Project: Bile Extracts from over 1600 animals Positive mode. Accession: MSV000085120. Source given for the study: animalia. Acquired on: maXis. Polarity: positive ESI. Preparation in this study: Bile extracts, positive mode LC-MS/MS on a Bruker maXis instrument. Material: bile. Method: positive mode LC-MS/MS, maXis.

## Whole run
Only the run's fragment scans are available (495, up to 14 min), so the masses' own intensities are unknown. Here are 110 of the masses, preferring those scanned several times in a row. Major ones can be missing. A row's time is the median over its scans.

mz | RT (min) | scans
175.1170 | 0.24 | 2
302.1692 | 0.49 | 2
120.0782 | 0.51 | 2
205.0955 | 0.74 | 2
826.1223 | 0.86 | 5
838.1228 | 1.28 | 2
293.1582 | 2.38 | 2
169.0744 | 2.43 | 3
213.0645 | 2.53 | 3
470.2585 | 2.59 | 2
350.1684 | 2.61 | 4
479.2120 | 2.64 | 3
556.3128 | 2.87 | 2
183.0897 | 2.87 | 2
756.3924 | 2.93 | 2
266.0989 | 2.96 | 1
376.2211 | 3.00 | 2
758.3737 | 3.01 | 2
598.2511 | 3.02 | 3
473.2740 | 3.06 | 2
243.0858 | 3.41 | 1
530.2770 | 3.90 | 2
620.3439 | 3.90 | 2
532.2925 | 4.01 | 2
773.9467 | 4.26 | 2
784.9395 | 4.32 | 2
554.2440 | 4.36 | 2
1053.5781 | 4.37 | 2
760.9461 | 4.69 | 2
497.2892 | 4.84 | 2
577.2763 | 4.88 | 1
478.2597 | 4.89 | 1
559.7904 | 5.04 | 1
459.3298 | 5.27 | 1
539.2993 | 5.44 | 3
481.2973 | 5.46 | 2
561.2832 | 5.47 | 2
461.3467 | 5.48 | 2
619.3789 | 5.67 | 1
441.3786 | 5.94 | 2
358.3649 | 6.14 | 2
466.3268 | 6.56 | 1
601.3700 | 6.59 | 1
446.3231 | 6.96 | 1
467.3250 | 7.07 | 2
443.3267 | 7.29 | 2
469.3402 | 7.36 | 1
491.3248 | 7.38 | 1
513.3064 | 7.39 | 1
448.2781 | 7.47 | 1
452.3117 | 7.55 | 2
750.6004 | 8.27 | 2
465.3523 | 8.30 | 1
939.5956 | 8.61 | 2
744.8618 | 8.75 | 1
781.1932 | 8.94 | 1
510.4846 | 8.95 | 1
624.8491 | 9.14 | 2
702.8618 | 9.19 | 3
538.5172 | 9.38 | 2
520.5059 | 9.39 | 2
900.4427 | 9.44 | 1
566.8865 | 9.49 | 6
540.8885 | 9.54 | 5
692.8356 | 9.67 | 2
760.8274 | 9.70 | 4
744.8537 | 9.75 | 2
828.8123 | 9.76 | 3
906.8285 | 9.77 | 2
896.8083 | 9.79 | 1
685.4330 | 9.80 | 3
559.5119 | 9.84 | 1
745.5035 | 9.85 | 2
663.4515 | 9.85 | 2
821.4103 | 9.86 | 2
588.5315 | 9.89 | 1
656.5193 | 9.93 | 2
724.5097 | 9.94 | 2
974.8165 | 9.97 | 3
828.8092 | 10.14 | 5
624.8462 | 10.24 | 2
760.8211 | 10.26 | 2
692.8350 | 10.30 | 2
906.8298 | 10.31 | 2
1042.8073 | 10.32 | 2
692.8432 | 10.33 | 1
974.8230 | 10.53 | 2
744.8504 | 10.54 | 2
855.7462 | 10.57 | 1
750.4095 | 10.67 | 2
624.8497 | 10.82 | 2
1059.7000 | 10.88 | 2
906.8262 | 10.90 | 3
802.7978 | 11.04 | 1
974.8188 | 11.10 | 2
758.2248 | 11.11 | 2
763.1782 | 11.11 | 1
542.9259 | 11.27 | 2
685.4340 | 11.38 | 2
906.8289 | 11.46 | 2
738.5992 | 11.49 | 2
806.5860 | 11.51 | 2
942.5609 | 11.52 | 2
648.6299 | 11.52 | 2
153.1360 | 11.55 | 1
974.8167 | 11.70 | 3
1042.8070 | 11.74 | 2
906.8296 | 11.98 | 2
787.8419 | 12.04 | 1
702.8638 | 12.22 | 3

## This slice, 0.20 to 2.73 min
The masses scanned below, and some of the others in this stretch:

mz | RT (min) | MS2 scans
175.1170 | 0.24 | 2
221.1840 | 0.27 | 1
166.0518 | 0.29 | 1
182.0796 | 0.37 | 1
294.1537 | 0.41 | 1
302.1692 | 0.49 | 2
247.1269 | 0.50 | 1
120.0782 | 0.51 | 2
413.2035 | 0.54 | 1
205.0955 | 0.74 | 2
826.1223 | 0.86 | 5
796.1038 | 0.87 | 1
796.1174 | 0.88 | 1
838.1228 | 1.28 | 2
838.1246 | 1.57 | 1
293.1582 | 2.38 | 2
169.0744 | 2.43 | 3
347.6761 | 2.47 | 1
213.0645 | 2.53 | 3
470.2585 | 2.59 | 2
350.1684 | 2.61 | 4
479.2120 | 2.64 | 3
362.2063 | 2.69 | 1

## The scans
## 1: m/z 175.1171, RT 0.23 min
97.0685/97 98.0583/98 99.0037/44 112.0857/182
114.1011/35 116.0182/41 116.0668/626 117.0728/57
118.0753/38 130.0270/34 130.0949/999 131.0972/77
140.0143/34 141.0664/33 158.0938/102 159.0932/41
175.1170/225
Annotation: The ion is C6H15N4O2+. A better scan would help confirm this. Some main peaks are unassigned, so the spectrum may be mixed.

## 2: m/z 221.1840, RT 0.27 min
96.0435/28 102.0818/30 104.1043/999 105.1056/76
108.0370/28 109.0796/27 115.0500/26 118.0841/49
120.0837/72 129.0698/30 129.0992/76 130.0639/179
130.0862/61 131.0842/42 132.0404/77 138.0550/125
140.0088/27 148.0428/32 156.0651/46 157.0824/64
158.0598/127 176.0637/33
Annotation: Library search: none. No confident formula.

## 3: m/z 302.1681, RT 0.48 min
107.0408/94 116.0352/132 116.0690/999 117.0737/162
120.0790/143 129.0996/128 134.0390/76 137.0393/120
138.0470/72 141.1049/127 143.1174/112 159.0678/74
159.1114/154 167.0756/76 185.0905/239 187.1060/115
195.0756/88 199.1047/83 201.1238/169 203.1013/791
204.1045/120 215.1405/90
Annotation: Ion formula probably C13H24N3O5+.
Chance of each structure for C13H23N3O5 [M+H]+: 20% Val-Ser-Pro, CC(C)C(N)C(=O)NC(CO)C(=O)N1CCCC1C(=O)O; 9% Ser-Val-Pro, CC(C)C(NC(=O)C(N)CO)C(=O)N1CCCC1C(=O)O; 71% none of these
Peak formulas, by exact mass: 116.0352 C7H4N2+•; 116.0690 C5H10NO2+; 120.0790 C8H10N+; 143.1174 C7H15N2O+; 159.1114 C7H15N2O2+; 185.0905 C8H13N2O3+; 187.1060 C8H15N2O3+; 201.1238 C12H15N3+•; 203.1013 C8H15N2O4+ (loss of C5H9NO)

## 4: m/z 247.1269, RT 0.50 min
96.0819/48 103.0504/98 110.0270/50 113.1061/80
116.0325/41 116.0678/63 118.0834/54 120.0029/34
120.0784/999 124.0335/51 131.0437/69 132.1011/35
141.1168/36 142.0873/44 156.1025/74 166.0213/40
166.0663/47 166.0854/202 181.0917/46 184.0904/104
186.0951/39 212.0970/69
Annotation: Ion formula probably C10H19N2O5+.

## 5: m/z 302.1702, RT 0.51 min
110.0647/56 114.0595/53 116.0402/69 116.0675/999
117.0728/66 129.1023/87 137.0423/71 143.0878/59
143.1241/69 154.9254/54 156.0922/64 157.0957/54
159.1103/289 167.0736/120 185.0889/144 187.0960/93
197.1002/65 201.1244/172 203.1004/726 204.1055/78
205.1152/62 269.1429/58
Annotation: Ion C13H24N3O5+, likely [M+H]+ of C13H23N3O5; structure open.

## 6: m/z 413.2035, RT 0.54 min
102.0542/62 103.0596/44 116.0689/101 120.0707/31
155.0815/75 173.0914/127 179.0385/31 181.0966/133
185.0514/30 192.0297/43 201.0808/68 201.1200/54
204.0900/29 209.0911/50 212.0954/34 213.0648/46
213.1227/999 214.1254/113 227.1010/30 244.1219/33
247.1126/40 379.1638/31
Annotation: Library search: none. No confident formula. Low-mass fragments fit 116.0689 C5H10NO2+, 102.0542 C4H8NO2+.

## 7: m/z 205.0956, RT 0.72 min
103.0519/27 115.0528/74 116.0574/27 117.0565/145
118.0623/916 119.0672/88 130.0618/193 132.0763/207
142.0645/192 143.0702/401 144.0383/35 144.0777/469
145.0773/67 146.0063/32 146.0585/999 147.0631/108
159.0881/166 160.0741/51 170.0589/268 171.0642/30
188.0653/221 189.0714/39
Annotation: Ion formula probably C11H13N2O2+. A better scan would help confirm this. Some main peaks are unassigned, so the spectrum may be mixed.

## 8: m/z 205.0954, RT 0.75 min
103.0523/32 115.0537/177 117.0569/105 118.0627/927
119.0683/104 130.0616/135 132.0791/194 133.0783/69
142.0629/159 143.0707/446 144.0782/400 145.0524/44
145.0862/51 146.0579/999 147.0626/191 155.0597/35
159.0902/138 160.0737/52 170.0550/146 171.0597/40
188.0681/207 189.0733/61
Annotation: Ion formula probably C11H13N2O2+. A better scan would help confirm this. Some main peaks are unassigned, so the spectrum may be mixed.

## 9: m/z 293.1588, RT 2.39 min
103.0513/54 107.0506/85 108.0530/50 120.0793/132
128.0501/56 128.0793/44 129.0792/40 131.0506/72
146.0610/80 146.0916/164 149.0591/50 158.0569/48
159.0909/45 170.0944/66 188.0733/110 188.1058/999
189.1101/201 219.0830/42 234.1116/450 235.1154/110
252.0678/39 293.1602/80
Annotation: Ion C14H21N4O3+, likely [M+H]+ of C14H20N4O3; structure open. Likely class: Carboxylic acids and derivatives.
Chance of each structure for C14H20N4O3 [M+H]+: 16% N=C(N)NCCCC(=O)NC(Cc1ccccc1)C(=O)O (in silico); 84% none of these
Peak formulas, by exact mass: 120.0793 C8H10N+; 146.0916 C5H12N3O2+; 149.0591 C9H9O2+; 159.0909 C10H11N2+; 170.0944 C12H12N+; 188.1058 C12H14NO+; 234.1116 C13H16NO3+ (loss of CH5N3); 293.1602 C14H21N4O3+ precursor

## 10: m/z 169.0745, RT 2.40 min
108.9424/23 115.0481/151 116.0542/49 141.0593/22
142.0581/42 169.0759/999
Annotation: Ion formula probably C11H9N2+. A better scan would help confirm this.

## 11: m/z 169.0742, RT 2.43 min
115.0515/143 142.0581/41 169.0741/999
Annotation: Ion formula probably C11H9N2+. A better scan would help confirm this.

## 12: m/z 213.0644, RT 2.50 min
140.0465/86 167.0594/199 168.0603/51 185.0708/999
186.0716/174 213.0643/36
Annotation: Ion formula probably C12H9N2O2+. A better scan would help confirm this.

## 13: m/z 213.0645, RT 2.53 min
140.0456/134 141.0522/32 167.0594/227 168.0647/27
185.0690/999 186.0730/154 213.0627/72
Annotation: Ion C12H9N2O2+, likely [M+H]+ of C12H8N2O2; structure open. A better scan would help confirm this.
Chance of each structure for C12H8N2O2 [M+H]+: 11% 9H-beta-carboline-3-carboxylic acid, O=C(O)c1cc2c3ccccc3nc-2c[nH]1; 4% 9H-pyrido[3,4-b]indole-3-carboxylic acid, O=C(O)c1cc2c(cn1)[nH]c1ccccc12; 85% none of these
Peak formulas, by exact mass: 167.0594 C11H7N2+ (loss of CH2O2); 185.0690 C11H9N2O+ (loss of CO); 213.0627 C12H9N2O2+ precursor

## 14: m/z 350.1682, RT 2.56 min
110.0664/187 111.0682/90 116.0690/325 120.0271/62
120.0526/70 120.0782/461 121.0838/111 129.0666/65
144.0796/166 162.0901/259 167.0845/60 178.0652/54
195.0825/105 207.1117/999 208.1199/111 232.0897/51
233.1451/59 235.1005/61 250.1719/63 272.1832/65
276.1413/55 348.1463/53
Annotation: Tentatively Ser-Phe-Pro, NC(CO)C(=O)NC(Cc1ccccc1)C(=O)N1CCCC1C(=O)O or a related isomer (C17H23N3O5, [M+H]+). A better scan would help confirm this.
Peak formulas, by exact mass: 116.0690 C5H10NO2+; 120.0271 C3H6NO4+; 144.0796 C10H10N+; 162.0901 C10H12NO+; 167.0845 C13H11+; 207.1117 C11H15N2O2+; 208.1199 C11H16N2O2+•; 232.0897 C8H14N3O5+

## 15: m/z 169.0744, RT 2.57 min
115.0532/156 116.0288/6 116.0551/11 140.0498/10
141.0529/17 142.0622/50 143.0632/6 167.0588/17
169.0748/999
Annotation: Tentatively Norharman, c1ccc2c(c1)[nH]c1cnccc12 (C11H8N2, [M+H]+). Likely class: Indoles and derivatives. A better scan would help confirm this.
Chance of each structure for C11H8N2 [M+H]+: 58% Norharman, c1ccc2c(c1)[nH]c1cnccc12; 4% Carboline, c1ccc2c(c1)[nH]c1ncccc12; 38% none of these
Peak formulas, by exact mass: 115.0532 C9H7+ (loss of C2H2N2); 169.0748 C11H9N2+ precursor

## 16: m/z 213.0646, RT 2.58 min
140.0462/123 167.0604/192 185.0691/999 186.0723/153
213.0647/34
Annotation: Ion C12H9N2O2+, likely [M+H]+ of C12H8N2O2; structure open. A better scan would help confirm this.
Chance of each structure for C12H8N2O2 [M+H]+: 11% 9H-beta-carboline-3-carboxylic acid, O=C(O)c1cc2c3ccccc3nc-2c[nH]1; 4% 9H-pyrido[3,4-b]indole-3-carboxylic acid, O=C(O)c1cc2c(cn1)[nH]c1ccccc12; 85% none of these
Peak formulas, by exact mass: 185.0691 C11H9N2O+ (loss of CO); 213.0647 C12H9N2O2+ precursor

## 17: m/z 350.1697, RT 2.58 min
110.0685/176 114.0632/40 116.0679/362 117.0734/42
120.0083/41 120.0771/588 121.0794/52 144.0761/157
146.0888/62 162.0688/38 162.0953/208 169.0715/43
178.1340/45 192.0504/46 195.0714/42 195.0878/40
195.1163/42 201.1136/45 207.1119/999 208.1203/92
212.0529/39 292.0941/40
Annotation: Tentatively Ser-Phe-Pro, NC(CO)C(=O)NC(Cc1ccccc1)C(=O)N1CCCC1C(=O)O or a related isomer (C17H23N3O5, [M+H]+).
Chance of each structure for C17H23N3O5 [M+H]+: 34% Ser-Phe-Pro, NC(CO)C(=O)NC(Cc1ccccc1)C(=O)N1CCCC1C(=O)O; 4% Phe-Ser-Pro, NC(Cc1ccccc1)C(=O)NC(CO)C(=O)N1CCCC1C(=O)O; 62% none of these
Peak formulas, by exact mass: 144.0761 C5H10N3O2+; 195.1163 C15H15+; 207.1119 C11H15N2O2+

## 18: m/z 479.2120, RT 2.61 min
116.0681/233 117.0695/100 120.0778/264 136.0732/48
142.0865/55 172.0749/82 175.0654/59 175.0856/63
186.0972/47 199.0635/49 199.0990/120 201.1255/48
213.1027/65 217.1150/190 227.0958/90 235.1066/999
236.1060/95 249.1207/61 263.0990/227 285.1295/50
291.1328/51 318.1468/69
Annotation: Ion formula probably C22H31N4O8+.
Chance of each structure for C22H30N4O8 [M+H]+: 6% CC(O)C(NC(=O)C(Cc1ccccc1)NC(=O)C(N)CC(=O)O)C(=O)N1CCCC1C(=O)O (in silico); 4% CC(O)C(NC(=O)C(CC(=O)O)NC(=O)C(N)Cc1ccccc1)C(=O)N1CCCC1C(=O)O (in silico); 90% none of these
Peak formulas, by exact mass: 172.0749 C11H10NO+; 175.0856 C10H11N2O+; 201.1255 C14H17O+; 227.0958 C5H15N4O6+; 235.1066 C12H15N2O3+; 236.1060 C16H14NO+; 249.1207 C13H17N2O3+; 263.0990 C13H15N2O4+; 291.1328 C15H19N2O4+; 318.1468 C21H20NO2+

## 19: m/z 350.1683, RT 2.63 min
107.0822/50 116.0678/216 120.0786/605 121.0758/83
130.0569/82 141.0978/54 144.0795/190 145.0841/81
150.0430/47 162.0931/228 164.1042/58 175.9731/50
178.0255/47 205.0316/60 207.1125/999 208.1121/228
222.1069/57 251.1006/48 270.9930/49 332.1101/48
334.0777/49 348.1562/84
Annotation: The ion is C17H24N3O5+. A better scan would help confirm this.

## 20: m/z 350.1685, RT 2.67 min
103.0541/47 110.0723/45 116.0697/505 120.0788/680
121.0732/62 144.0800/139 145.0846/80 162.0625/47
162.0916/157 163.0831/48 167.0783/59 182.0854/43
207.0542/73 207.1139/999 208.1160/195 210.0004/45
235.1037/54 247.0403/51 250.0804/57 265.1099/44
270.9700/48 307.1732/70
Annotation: Tentatively Ser-Phe-Pro, NC(CO)C(=O)NC(Cc1ccccc1)C(=O)N1CCCC1C(=O)O or a related isomer (C17H23N3O5, [M+H]+).
Peak formulas, by exact mass: 103.0541 C8H7+; 116.0697 C5H10NO2+; 120.0788 C8H10N+; 144.0800 C10H10N+; 145.0846 C7H13O3+; 207.1139 C16H15+; 250.0804 C11H12N3O4+

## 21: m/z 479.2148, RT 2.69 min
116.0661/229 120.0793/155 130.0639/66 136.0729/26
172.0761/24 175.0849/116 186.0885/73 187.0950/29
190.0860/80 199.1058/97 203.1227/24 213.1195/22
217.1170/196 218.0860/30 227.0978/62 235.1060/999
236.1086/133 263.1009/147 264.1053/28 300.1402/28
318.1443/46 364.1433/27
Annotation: Ion C22H31N4O8+, likely [M+H]+ of C22H30N4O8; structure open. Likely class: Polypeptides.
Chance of each structure for C22H30N4O8 [M+H]+: 21% CC(O)C(NC(=O)C(Cc1ccccc1)NC(=O)C(N)CC(=O)O)C(=O)N1CCCC1C(=O)O (in silico); 79% none of these
Peak formulas, by exact mass: 120.0793 C8H10N+; 130.0639 C9H8N+; 175.0849 C10H11N2O+; 190.0860 C11H12NO2+; 199.1058 C9H15N2O3+; 217.1170 C9H17N2O4+; 227.0978 C5H15N4O6+; 235.1060 C12H15N2O3+; 263.1009 C13H15N2O4+

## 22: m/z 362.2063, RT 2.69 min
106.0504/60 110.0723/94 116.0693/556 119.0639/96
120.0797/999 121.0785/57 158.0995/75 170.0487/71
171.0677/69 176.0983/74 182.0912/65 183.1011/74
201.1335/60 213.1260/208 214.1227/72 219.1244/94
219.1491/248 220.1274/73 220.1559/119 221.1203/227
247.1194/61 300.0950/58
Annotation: Ion formula probably C19H28N3O4+.
Chance of each structure for C19H27N3O4 [M+H]+: 33% Phe-Val-Pro, CC(C)C(NC(=O)C(N)Cc1ccccc1)C(=O)N1CCCC1C(=O)O; 15% Val-Phe-Pro, CC(C)C(N)C(=O)NC(Cc1ccccc1)C(=O)N1CCCC1C(=O)O; 52% none of these
Peak formulas, by exact mass: 116.0693 C5H10NO2+; 120.0797 C8H10N+; 182.0912 C8H12N3O2+; 183.1011 C10H15O3+; 213.1260 C15H17O+; 220.1274 C8H18N3O4+; 220.1559 C13H20N2O+•; 247.1194 C17H15N2+

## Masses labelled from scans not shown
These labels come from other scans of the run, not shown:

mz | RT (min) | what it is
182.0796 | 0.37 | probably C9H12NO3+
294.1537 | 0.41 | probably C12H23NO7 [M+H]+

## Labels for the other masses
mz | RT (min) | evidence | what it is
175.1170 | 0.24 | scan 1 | probably C6H15N4O2+ (the spectrum may be mixed)
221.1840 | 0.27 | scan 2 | unassigned
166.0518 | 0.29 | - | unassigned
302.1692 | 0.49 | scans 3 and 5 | probably C13H23N3O5 [M+H]+
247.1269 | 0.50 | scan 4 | tentatively C10H19N2O5+
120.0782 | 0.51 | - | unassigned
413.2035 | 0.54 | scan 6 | unassigned
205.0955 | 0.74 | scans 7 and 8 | tentatively C11H13N2O2+ (the spectrum may be mixed)
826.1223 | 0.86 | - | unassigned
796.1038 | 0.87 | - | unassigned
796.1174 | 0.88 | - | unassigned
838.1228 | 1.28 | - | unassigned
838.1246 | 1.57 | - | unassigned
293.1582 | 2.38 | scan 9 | probably C14H20N4O3 [M+H]+
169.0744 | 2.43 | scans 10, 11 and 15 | tentatively Norharman, C11H8N2 [M+H]+
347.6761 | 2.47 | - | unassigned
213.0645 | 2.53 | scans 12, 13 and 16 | probably C12H8N2O2 [M+H]+
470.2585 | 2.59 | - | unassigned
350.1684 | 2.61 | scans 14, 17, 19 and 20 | tentatively Ser-Phe-Pro or an isomer, C17H23N3O5 [M+H]+
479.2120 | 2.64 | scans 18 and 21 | probably C22H30N4O8 [M+H]+
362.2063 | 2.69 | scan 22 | tentatively C19H28N3O4+